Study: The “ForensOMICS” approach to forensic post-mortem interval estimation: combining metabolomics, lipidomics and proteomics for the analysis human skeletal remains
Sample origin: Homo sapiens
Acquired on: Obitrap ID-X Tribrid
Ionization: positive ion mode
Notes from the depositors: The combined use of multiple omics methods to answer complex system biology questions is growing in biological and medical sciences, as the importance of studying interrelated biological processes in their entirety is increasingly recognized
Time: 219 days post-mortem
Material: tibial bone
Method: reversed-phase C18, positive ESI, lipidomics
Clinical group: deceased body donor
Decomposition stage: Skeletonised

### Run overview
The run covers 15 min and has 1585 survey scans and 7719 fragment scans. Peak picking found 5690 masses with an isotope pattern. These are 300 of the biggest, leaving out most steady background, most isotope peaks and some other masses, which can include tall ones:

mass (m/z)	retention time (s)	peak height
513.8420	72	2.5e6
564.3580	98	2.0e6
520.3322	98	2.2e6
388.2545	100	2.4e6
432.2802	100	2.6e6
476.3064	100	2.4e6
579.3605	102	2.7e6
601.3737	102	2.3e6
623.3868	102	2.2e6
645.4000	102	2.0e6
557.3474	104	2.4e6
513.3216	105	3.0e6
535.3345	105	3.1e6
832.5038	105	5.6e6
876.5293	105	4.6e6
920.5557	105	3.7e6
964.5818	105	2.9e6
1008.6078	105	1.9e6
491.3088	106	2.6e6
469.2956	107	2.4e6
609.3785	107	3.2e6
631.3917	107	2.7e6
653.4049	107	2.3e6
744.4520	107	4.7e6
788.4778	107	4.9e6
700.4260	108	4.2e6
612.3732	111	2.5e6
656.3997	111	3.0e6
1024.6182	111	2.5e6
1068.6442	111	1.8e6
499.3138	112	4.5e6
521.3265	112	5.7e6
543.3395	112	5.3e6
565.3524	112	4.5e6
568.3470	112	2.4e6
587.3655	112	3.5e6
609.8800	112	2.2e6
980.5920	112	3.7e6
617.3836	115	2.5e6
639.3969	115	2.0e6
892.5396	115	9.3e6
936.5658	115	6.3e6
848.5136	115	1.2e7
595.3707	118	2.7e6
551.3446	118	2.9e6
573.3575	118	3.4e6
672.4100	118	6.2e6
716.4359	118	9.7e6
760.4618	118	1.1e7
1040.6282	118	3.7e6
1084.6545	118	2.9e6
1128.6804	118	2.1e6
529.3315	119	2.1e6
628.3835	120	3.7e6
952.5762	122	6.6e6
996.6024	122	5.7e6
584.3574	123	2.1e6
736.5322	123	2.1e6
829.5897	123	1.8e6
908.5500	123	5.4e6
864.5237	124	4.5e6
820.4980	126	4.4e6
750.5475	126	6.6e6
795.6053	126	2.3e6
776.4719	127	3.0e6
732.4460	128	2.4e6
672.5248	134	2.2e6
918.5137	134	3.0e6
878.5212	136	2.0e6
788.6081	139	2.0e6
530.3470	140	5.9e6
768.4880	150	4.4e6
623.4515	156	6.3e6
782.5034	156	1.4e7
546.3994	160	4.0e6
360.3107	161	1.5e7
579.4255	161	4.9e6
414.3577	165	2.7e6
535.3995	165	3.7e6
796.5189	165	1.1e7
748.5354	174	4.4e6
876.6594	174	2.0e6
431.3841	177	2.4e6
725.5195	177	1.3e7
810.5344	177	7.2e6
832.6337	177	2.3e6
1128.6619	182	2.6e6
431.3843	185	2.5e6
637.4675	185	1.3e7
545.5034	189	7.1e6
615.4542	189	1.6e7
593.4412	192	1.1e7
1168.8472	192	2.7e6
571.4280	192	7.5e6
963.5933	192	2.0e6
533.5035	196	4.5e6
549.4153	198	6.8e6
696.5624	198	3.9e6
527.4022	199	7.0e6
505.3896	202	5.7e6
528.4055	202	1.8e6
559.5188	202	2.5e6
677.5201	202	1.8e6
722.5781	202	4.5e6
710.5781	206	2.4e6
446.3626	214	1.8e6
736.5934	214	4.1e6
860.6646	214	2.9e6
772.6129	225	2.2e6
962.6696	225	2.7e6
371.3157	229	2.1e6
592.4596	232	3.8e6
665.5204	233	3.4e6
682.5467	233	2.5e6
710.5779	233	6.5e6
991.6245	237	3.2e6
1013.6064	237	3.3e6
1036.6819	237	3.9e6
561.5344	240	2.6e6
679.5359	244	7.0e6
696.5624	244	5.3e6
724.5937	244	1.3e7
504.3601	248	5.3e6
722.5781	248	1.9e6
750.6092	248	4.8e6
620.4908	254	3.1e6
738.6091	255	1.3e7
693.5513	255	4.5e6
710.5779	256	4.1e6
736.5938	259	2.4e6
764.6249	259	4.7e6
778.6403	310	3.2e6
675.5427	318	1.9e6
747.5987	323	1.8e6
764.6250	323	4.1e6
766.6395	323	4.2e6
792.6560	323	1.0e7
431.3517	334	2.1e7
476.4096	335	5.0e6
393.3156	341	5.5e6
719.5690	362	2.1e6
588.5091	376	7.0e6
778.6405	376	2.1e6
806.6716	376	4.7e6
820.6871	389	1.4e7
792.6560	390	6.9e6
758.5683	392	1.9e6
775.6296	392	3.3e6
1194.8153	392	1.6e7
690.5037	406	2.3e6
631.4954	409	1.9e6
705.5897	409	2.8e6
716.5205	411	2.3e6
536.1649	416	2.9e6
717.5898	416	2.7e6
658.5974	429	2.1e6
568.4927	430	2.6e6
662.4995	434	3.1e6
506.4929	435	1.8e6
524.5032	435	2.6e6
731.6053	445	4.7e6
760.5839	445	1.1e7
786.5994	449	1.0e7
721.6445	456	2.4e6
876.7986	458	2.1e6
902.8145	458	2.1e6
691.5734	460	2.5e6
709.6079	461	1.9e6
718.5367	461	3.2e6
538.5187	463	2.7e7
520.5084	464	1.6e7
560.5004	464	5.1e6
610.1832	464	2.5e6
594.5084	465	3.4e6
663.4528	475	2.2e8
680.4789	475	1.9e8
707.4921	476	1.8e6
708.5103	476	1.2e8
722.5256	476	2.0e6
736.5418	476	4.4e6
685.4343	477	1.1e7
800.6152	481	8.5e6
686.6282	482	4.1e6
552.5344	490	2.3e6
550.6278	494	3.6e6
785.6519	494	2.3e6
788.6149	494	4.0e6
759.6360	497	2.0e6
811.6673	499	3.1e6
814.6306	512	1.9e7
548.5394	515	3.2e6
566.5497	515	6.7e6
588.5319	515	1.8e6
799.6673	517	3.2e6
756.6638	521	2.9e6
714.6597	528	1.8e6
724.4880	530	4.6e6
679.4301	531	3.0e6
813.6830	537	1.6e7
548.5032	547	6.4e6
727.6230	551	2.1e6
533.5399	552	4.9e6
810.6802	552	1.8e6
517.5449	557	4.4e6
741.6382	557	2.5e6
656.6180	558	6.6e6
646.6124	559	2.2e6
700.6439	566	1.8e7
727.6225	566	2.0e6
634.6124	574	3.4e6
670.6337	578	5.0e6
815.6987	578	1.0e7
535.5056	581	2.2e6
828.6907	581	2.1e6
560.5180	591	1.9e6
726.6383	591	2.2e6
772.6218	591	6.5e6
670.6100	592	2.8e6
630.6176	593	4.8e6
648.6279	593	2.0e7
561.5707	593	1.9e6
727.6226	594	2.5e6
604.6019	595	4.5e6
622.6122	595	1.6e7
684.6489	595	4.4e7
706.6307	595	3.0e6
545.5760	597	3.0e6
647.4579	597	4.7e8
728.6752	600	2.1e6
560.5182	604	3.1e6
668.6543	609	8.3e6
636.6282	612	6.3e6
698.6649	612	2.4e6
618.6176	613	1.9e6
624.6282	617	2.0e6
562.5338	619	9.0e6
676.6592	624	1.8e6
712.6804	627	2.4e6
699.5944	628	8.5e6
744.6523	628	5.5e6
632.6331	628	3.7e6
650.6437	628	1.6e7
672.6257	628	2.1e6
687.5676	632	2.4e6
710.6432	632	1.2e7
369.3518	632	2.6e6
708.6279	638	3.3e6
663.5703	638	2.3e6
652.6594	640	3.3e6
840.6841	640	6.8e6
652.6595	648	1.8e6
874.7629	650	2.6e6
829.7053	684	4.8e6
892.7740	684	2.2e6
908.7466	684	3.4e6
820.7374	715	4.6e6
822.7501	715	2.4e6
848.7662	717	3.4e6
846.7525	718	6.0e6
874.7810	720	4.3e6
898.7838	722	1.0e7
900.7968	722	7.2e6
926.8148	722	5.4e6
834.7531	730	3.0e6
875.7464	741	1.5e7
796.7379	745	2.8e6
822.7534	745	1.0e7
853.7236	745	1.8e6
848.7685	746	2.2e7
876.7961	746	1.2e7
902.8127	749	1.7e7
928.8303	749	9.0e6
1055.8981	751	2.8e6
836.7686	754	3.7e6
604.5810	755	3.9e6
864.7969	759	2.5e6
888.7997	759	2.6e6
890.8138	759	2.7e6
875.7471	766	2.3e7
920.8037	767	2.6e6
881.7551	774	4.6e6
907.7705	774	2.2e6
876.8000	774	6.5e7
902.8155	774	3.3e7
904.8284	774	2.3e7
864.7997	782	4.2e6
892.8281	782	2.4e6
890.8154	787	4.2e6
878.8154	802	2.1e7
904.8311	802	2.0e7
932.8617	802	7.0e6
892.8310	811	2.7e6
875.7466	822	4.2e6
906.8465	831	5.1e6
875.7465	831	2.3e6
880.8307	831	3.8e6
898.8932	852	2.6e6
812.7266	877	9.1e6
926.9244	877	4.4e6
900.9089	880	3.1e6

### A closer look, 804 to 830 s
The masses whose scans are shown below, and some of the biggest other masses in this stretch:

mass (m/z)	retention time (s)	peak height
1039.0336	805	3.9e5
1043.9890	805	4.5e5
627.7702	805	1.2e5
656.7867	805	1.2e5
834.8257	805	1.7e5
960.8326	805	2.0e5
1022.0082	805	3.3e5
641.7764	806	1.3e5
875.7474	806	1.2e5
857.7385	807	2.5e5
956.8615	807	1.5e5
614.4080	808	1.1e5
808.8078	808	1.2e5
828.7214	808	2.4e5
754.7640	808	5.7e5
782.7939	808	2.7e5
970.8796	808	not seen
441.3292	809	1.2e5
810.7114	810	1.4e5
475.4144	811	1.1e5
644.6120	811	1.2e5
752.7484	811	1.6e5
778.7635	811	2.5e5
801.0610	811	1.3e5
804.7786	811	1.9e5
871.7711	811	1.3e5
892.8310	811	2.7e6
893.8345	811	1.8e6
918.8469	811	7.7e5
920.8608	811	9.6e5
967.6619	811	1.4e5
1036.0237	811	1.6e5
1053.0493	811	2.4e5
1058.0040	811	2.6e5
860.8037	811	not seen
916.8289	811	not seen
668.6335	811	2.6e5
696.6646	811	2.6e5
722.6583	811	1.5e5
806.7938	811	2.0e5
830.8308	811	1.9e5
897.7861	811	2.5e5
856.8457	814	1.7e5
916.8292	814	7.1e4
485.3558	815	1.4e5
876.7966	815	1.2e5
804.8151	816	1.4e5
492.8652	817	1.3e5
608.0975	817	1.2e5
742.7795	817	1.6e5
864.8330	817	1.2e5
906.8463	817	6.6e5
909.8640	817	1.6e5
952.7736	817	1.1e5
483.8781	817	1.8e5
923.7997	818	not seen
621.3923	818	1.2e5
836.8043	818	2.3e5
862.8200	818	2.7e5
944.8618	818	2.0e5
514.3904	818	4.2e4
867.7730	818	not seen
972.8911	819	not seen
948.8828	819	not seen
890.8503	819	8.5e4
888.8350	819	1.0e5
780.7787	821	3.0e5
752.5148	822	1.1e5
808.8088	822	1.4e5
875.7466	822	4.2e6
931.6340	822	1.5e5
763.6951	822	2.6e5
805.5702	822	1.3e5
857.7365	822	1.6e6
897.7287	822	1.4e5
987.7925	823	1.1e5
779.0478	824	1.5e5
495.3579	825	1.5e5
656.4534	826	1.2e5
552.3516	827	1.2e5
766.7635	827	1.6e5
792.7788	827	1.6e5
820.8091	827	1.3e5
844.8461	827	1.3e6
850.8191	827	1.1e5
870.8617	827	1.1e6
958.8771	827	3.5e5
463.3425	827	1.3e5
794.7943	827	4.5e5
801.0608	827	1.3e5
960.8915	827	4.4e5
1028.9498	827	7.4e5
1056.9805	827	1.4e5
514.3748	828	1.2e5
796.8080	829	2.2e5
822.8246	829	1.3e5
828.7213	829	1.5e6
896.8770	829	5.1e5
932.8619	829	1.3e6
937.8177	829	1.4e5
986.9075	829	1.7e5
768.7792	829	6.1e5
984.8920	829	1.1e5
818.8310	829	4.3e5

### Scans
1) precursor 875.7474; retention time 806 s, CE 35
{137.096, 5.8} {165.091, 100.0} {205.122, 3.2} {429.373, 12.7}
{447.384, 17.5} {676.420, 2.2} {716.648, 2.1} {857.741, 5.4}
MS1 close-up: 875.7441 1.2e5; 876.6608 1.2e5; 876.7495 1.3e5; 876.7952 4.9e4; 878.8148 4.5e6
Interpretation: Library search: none. No confident formula. Low-mass fragments fit 165.091 C10H13O2+, 137.096 C9H13O+.

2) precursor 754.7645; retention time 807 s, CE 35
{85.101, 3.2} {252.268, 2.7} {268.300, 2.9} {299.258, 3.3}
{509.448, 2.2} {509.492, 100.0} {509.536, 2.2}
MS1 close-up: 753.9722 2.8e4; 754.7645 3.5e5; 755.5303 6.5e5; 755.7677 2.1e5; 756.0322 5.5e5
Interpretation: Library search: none. Candidate ion formulas, none certain: C48H100NO4+, score 0.14.

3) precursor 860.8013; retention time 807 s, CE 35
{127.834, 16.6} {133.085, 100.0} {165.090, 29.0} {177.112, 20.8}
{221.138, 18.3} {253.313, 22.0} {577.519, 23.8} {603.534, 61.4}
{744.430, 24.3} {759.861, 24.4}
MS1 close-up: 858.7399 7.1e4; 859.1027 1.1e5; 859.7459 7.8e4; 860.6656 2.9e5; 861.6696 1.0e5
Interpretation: C55H106NO5+; most likely C55H102O5 as [M+NH4]+. No structure assigned. Class: Glycerolipids. A better scan would help confirm this.
Fragment ions: 165.090 C10H13O2+; 577.519 C37H69O4+; 603.534 C39H71O4+

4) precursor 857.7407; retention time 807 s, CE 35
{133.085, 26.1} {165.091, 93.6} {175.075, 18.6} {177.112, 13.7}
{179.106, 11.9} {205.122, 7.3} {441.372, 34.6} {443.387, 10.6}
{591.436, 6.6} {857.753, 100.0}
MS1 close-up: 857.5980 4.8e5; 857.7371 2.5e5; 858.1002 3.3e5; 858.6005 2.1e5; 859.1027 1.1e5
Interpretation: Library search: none. No confident formula. Low-mass fragments fit 165.091 C10H13O2+. The spectrum may be mixed.

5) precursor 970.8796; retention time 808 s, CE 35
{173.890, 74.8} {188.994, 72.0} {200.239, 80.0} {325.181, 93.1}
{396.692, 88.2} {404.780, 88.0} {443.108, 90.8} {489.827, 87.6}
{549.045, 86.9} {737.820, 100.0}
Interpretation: Ion formula probably C62H116NO6+. Some main peaks are unassigned, so the spectrum may be mixed.

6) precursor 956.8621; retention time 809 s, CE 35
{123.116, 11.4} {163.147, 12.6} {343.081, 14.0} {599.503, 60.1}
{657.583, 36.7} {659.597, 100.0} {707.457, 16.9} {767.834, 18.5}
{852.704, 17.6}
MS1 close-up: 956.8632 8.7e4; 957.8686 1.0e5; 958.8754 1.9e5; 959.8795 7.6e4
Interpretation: Ion formula probably C61H114NO6+.
Fragment ions: 123.116 C9H15+; 163.147 C12H19+; 599.503 C39H67O4+; 659.597 C43H79O4+; 767.834 C55H107+ (C6H7NO6 lost)

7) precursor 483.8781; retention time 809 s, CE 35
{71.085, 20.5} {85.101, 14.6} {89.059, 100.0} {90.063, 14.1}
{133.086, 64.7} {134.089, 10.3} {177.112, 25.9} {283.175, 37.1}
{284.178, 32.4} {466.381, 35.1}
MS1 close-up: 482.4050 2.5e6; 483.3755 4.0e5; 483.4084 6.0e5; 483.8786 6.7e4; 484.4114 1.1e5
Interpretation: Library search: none. No confident formula. Low-mass fragments fit 89.059 C4H9O2+, 85.101 C6H13+, 71.085 C5H11+. Often a marker: 89.059 (polyethylene glycol unit); isomers are possible. The spectrum may be mixed.

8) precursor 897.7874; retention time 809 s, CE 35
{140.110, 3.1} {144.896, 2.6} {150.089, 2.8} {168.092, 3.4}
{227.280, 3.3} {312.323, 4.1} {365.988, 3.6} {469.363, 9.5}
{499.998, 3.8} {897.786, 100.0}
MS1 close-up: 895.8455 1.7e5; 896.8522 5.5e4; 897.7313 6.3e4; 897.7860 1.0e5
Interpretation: Ion formula C56H106NaO6+; adduct and structure open. Another ion of the same compound would help confirm this.

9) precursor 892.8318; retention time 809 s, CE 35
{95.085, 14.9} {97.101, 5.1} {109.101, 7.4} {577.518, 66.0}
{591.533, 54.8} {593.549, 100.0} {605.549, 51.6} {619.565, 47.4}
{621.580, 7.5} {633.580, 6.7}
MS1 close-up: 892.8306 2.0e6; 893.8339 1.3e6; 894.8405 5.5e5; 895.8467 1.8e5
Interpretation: triacylglycerol; TG 53:1; C56H106O6; [M+NH4]+. Only the total of carbons and double bonds is known.
Fragment ions: 95.085 C7H11+; 97.101 C7H13+; 109.101 C8H13+; 577.518 C37H69O4+; 591.533 C38H71O4+; 593.549 C38H73O4+; 605.549 C39H73O4+; 619.565 C40H75O4+; 621.580 C40H77O4+; 633.580 C41H77O4+

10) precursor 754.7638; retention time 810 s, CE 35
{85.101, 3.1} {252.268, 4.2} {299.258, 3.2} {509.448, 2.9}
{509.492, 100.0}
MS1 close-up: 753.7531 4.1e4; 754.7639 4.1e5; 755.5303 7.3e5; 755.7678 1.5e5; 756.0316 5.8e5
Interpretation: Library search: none. Candidate ion formulas, none certain: C48H100NO4+, score 0.44.

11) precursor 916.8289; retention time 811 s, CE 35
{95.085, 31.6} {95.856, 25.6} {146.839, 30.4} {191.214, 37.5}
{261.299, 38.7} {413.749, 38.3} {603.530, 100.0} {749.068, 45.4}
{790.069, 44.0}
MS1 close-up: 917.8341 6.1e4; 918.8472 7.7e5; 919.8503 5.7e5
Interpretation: Ion formula probably C58H110NO6+. Some main peaks are unassigned, so the spectrum may be mixed.

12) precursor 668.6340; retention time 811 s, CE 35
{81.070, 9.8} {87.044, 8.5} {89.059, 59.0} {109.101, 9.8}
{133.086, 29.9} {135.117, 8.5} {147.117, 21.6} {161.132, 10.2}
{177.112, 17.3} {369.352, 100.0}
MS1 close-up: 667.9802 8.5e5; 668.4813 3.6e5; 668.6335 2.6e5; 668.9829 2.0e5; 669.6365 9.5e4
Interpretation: Likely the lipid CE 18:1 (C45H78O2, [M+NH4]+). The spectrum may be mixed.
Fragment ions: 81.070 C6H9+; 87.044 C4H7O2+; 109.101 C8H13+; 135.117 C10H15+; 147.117 C11H15+; 161.132 C12H17+; 369.352 C27H45+

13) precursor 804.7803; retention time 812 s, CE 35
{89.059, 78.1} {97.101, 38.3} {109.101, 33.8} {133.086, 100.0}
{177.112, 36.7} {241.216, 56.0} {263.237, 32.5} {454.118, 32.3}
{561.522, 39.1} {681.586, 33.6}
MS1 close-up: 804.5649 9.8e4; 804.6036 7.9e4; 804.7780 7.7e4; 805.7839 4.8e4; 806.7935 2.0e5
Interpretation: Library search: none. No confident formula. Low-mass fragments fit 109.101 C8H13+, 97.101 C7H13+, 89.059 C4H9O2+. Often a marker: 89.059 (polyethylene glycol unit); isomers are possible. The spectrum may be mixed.

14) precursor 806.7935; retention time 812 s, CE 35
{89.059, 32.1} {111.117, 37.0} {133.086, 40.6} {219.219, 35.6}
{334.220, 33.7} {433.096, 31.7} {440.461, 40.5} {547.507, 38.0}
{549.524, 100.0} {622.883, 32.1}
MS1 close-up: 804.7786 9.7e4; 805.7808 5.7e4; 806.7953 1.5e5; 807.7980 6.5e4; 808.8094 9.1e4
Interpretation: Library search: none. No confident formula. Low-mass fragments fit 111.117 C8H15+, 89.059 C4H9O2+. Often a marker: 89.059 (polyethylene glycol unit); isomers are possible.

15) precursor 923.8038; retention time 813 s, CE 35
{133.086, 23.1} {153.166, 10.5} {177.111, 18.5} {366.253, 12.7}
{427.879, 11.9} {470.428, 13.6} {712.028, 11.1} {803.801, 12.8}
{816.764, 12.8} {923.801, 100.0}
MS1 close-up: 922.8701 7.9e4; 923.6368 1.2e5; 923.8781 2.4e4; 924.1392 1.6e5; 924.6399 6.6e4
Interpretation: Ion formula C58H108NaO6+; adduct and structure open. Another ion of the same compound would help confirm this.

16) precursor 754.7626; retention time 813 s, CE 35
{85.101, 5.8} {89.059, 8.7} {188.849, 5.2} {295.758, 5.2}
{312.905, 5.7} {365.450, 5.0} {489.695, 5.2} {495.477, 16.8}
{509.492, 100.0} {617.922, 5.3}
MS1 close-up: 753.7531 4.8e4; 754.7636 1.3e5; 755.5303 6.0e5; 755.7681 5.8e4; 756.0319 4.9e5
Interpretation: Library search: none. No confident formula. Low-mass fragments fit 89.059 C4H9O2+, 85.101 C6H13+.

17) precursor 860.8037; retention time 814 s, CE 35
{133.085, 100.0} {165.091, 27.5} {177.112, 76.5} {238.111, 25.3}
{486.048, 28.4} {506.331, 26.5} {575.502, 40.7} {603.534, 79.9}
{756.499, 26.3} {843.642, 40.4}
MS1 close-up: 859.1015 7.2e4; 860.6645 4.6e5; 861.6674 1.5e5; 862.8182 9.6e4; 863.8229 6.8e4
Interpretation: C55H106NO5+; most likely C55H102O5 as [M+NH4]+. No structure assigned. A better scan would help confirm this.
Fragment ions: 165.091 C10H13O2+; 575.502 C37H67O4+; 603.534 C39H71O4+

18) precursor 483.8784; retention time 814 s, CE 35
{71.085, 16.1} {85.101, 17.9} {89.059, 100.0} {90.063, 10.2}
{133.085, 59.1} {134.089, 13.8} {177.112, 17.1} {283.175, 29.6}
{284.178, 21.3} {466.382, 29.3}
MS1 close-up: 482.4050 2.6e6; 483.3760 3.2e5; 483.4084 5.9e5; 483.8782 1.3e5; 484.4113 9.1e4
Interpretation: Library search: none. No confident formula. Low-mass fragments fit 89.059 C4H9O2+, 85.101 C6H13+, 71.085 C5H11+. Often a marker: 89.059 (polyethylene glycol unit); isomers are possible. The spectrum may be mixed.

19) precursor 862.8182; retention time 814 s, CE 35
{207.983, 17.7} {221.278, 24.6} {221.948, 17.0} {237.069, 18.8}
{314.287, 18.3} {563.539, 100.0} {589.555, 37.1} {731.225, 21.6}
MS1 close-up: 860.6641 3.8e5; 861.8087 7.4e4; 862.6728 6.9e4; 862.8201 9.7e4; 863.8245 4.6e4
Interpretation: Ion formula probably C55H108NO5+.
Fragment ions: 563.539 C37H71O3+; 589.555 C39H73O3+

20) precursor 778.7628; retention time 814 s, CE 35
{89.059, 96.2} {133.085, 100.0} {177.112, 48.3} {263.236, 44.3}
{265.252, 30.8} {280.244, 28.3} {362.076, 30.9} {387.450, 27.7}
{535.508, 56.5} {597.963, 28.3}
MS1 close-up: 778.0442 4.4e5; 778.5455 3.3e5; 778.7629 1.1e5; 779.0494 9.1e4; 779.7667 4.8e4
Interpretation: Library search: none. No confident formula. Low-mass fragments fit 89.059 C4H9O2+. Often a marker: 89.059 (polyethylene glycol unit); isomers are possible. The spectrum may be mixed.

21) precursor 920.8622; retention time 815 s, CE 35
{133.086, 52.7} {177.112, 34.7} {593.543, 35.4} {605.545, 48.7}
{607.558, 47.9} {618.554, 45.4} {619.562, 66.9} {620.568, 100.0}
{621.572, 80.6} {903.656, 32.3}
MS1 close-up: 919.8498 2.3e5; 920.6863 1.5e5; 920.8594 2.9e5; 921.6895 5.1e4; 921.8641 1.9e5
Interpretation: Ion formula C58H114NO6+; adduct and structure open.

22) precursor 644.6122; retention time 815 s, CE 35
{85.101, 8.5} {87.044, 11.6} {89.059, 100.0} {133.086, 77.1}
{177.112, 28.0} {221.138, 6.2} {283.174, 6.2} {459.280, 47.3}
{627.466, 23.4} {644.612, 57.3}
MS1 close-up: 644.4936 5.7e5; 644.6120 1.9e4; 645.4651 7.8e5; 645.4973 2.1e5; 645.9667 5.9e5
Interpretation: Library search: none. No confident formula. Low-mass fragments fit 89.059 C4H9O2+, 87.044 C4H7O2+, 85.101 C6H13+. Often a marker: 89.059 (polyethylene glycol unit); isomers are possible. The spectrum may be mixed.

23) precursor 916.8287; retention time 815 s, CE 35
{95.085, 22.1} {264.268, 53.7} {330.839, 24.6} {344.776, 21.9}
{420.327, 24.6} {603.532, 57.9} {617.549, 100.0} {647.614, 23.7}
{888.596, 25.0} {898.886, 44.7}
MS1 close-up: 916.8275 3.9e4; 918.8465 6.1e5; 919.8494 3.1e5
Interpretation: Ion formula probably C58H110NO6+.
Fragment ions: 95.085 C7H11+; 264.268 C18H34N+; 603.532 C39H71O4+; 617.549 C40H73O4+

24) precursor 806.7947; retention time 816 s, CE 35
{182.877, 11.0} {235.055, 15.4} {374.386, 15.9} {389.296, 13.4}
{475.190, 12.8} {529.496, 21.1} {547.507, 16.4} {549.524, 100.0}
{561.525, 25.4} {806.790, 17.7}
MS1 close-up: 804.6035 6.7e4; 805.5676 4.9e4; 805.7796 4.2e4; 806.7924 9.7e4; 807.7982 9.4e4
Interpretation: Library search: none. No confident formula.

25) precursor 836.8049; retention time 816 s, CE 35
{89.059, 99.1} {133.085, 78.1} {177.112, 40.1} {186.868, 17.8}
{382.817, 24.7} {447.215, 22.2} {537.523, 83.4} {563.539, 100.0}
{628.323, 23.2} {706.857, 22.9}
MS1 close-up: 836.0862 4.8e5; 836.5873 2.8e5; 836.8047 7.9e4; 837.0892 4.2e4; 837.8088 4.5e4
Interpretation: C53H106NO5+; most likely C53H102O5 as [M+NH4]+. No structure assigned. Class: Glycerolipids.
Fragment ions: 537.523 C35H69O3+; 563.539 C37H71O3+

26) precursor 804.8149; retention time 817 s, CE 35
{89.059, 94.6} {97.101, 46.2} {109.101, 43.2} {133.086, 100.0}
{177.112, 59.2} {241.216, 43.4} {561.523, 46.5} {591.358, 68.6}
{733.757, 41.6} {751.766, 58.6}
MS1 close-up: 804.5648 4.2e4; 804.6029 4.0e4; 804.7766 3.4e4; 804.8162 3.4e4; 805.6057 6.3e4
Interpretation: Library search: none. No confident formula. Low-mass fragments fit 109.101 C8H13+, 97.101 C7H13+, 89.059 C4H9O2+. Often a marker: 89.059 (polyethylene glycol unit); isomers are possible. The spectrum may be mixed.

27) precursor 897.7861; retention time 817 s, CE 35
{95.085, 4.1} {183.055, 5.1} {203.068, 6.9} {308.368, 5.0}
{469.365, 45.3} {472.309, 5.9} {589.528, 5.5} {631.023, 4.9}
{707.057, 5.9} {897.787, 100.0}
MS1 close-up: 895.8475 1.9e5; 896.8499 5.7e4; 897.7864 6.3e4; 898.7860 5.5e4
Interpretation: Appears at about the same time as scan 9, and together they fit one molecule, C56H106O6, as [M+NH4]+ there and [M+Na]+ here. That would make the ion C56H106NaO6+.
Fragment ions: 95.085 C7H11+; 203.068 C10H12NaO3+; 897.787 precursor

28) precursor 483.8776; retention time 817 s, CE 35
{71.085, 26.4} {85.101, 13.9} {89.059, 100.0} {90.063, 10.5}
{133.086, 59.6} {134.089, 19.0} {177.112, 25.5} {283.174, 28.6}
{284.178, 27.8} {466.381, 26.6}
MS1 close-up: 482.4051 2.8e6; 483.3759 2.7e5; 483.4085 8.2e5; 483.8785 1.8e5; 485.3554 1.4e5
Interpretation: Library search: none. No confident formula. Low-mass fragments fit 89.059 C4H9O2+, 85.101 C6H13+, 71.085 C5H11+. Often a marker: 89.059 (polyethylene glycol unit); isomers are possible. The spectrum may be mixed.

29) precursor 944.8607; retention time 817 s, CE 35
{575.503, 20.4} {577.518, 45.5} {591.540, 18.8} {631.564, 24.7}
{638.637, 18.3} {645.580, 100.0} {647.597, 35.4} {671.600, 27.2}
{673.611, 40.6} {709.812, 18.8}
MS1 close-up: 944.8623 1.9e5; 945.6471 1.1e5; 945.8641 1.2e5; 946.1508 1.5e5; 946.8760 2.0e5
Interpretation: [M+NH4]+ of TG 57:3, C60H110O6 (rule-based lipid annotation).
Fragment ions: 575.503 C37H67O4+; 577.518 C37H69O4+; 631.564 C41H75O4+; 645.580 C42H77O4+; 647.597 C42H79O4+; 673.611 C44H81O4+

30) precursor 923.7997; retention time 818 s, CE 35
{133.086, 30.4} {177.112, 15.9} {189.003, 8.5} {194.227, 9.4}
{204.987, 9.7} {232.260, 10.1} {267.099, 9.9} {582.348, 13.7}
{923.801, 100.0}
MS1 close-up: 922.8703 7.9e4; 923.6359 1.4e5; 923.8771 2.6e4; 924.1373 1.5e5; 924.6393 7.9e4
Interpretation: Ion formula C58H108NaO6+; adduct and structure open. Another ion of the same compound would help confirm this.

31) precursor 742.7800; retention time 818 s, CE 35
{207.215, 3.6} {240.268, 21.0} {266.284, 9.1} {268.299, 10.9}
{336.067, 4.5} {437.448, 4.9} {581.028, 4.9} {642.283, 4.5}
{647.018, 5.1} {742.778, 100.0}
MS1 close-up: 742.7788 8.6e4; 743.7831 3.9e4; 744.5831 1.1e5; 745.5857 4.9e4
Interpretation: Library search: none. Candidate ion formulas, none certain: C51H100NO+, score 0.45.

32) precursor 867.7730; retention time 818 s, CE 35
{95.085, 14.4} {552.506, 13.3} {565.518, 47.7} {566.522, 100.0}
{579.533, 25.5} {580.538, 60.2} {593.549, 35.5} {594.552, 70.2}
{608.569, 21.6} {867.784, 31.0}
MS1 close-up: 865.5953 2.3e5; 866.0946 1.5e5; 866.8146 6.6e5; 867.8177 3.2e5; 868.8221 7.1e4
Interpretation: Ion formula probably C55H104NaO5+. Another ion of the same compound would help confirm this.

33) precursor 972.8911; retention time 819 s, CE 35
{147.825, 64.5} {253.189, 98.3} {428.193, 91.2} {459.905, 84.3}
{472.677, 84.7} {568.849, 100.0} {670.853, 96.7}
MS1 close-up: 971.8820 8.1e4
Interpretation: Ion formula probably C62H118NO6+. A better scan would help confirm this. Some main peaks are unassigned, so the spectrum may be mixed.

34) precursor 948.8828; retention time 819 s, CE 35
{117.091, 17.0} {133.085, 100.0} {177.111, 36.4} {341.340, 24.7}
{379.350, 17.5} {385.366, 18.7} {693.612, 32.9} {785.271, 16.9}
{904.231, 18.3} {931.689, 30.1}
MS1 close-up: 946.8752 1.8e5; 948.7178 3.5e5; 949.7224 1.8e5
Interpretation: Ion formula probably C60H116NO6+.

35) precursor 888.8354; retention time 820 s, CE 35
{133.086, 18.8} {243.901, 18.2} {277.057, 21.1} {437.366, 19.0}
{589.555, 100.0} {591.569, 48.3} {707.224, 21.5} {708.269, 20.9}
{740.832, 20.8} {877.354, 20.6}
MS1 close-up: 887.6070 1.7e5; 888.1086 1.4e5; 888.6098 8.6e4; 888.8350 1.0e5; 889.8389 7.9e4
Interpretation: Ion formula probably C57H110NO5+.

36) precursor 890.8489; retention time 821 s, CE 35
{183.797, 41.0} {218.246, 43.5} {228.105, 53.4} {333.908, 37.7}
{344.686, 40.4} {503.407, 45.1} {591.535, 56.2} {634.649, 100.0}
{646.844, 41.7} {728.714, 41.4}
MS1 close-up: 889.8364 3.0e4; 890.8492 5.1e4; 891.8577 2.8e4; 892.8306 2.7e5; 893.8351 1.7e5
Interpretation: Ion formula C57H112NO5+; adduct and structure open. A better scan would help confirm this. Some main peaks are unassigned, so the spectrum may be mixed.

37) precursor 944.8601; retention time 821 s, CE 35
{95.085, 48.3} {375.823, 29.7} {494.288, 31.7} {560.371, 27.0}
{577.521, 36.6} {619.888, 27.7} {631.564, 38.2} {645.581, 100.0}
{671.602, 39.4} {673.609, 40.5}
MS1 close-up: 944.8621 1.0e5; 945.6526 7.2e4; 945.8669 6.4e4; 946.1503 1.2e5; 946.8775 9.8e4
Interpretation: Ion formula probably C60H114NO6+.
Fragment ions: 95.085 C7H11+; 631.564 C41H75O4+; 645.581 C42H77O4+; 673.609 C44H81O4+

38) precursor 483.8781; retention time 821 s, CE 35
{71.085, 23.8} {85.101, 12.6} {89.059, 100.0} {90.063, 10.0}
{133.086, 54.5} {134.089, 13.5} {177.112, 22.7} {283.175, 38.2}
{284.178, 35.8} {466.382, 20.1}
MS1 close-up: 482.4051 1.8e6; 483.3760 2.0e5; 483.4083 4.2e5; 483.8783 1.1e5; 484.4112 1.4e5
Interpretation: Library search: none. No confident formula. Low-mass fragments fit 89.059 C4H9O2+, 85.101 C6H13+, 71.085 C5H11+. Often a marker: 89.059 (polyethylene glycol unit); isomers are possible. The spectrum may be mixed.

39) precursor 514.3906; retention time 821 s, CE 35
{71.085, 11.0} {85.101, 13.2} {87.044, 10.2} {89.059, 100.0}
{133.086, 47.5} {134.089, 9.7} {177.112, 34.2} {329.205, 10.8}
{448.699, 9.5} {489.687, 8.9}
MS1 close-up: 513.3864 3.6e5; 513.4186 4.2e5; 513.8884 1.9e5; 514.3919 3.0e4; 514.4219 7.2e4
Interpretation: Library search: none. No confident formula. Low-mass fragments fit 89.059 C4H9O2+, 87.044 C4H7O2+, 85.101 C6H13+, 71.085 C5H11+. Often a marker: 89.059 (polyethylene glycol unit); isomers are possible. The spectrum may be mixed.

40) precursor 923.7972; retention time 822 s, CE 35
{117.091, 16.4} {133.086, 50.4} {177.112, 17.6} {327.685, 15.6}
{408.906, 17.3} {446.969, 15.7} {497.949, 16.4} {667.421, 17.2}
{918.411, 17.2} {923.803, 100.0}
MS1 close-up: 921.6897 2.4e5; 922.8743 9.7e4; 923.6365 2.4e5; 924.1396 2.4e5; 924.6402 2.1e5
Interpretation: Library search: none. No confident formula. Low-mass fragments fit 117.091 C6H13O2+.

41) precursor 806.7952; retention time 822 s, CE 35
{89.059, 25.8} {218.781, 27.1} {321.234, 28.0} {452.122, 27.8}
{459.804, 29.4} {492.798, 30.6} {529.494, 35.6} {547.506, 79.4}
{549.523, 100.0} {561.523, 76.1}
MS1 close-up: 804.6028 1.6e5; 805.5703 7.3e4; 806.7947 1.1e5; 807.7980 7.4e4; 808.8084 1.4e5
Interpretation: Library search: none. No confident formula. Low-mass fragments fit 89.059 C4H9O2+. Often a marker: 89.059 (polyethylene glycol unit); isomers are possible.

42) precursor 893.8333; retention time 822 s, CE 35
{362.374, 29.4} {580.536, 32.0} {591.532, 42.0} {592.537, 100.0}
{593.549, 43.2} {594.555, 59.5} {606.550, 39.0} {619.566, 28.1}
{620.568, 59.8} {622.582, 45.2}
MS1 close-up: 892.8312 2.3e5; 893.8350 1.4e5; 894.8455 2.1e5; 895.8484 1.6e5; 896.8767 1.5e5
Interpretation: Ion formula C56H110NO6+; adduct and structure open. What was isolated is the M+1 isotope of that ion.

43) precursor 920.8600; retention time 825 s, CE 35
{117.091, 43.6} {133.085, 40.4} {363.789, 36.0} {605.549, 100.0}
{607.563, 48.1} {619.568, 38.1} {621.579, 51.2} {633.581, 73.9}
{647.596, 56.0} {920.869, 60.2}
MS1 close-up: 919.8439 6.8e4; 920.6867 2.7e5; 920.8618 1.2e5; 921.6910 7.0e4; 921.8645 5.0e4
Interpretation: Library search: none. No confident formula. Low-mass fragments fit 117.091 C6H13O2+. The spectrum may be mixed.

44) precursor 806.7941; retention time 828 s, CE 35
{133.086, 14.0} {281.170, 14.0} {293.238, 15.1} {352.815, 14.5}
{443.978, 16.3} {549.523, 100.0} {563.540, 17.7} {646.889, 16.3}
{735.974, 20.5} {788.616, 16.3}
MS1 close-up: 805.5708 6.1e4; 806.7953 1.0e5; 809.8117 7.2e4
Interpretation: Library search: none. No confident formula.

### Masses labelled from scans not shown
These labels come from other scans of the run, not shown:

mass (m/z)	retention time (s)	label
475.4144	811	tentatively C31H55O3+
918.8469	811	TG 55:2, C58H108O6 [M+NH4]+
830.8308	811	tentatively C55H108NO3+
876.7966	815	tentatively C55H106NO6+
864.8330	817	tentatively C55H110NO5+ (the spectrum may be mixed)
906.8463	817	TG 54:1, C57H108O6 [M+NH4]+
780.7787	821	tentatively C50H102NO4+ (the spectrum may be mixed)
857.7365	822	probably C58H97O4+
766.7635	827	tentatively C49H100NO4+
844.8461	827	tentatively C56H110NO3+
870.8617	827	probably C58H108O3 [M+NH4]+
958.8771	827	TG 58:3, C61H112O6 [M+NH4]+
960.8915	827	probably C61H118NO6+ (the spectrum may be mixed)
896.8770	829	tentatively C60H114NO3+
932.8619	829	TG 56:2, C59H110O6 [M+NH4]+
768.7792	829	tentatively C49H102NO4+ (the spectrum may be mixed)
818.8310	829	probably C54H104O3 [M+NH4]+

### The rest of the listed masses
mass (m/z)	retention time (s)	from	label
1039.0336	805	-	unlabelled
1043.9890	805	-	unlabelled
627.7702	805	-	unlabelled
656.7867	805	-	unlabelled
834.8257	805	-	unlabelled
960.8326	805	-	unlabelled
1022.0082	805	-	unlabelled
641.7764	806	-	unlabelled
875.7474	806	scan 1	unlabelled
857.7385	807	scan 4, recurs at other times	unlabelled (perhaps background, or a peak's tail)
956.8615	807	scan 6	tentatively C61H114NO6+
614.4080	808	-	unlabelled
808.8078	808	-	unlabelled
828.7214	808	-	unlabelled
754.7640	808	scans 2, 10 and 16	unlabelled
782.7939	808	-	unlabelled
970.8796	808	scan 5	tentatively C62H116NO6+ (the spectrum may be mixed) (not in the survey scan, so doubtful)
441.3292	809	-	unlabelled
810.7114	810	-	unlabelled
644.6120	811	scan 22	unlabelled
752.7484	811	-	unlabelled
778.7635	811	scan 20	unlabelled
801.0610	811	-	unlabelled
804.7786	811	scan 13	unlabelled
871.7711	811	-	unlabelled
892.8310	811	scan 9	TG 53:1, C56H106O6 [M+NH4]+
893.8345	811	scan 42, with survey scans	probably an isotope peak of 892.8310
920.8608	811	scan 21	probably C58H114NO6+
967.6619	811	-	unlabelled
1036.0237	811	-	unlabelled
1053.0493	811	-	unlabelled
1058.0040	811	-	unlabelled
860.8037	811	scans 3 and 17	probably C55H102O5 [M+NH4]+ (not in the survey scan, so doubtful)
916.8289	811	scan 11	tentatively C58H110NO6+ (the spectrum may be mixed) (not in the survey scan, so doubtful)
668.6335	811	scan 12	likely CE 18:1, C45H78O2 [M+NH4]+ (the spectrum may be mixed)
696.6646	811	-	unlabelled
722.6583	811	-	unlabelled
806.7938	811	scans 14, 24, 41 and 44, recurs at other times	unlabelled (perhaps background, or a peak's tail)
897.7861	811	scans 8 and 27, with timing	probably [M+Na]+ of the molecule that gives 892.8310 (TG 53:1)
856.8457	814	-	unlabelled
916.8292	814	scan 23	tentatively C58H110NO6+
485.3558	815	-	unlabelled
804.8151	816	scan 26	unlabelled
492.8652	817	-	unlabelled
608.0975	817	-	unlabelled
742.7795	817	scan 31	unlabelled
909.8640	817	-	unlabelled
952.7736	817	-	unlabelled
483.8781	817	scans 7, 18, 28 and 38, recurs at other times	unlabelled (perhaps background, or a peak's tail)
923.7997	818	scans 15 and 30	probably C58H108NaO6+ (not in the survey scan, so doubtful)
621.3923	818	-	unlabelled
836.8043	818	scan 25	probably C53H102O5 [M+NH4]+
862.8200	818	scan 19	tentatively C55H108NO5+
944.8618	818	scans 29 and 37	TG 57:3, C60H110O6 [M+NH4]+
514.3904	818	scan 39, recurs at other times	unlabelled (perhaps background, or a peak's tail)
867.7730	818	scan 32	tentatively C55H104NaO5+ (not in the survey scan, so doubtful)
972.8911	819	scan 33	tentatively C62H118NO6+ (the spectrum may be mixed) (not in the survey scan, so doubtful)
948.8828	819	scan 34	perhaps an isotope peak of C60H116NO6+ (not in the survey scan, so doubtful)
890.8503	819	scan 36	probably C57H112NO5+ (the spectrum may be mixed)
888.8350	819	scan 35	tentatively C57H110NO5+
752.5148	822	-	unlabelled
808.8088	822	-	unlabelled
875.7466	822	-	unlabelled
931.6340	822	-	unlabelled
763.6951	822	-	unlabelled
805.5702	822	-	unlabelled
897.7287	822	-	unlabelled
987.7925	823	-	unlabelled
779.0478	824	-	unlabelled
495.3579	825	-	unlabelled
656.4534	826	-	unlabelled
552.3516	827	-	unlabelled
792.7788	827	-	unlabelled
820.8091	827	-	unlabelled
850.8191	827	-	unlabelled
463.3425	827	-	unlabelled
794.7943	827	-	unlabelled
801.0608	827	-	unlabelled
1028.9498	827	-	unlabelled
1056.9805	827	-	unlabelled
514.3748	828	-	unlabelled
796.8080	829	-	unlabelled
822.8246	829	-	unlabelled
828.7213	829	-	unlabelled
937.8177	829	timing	probably [M+Na]+ of the molecule that gives 932.8619 (TG 56:2)
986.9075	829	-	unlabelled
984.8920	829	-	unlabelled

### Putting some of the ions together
- At 811 s, 2 masses probably come from one molecule, TG 53:1 (C56H106O6): 892.8310 [M+NH4]+ and 897.7861 [M+Na]+.
- At 829 s, 2 masses probably come from one molecule, TG 56:2 (C59H110O6): 932.8619 [M+NH4]+ and 937.8177 [M+Na]+.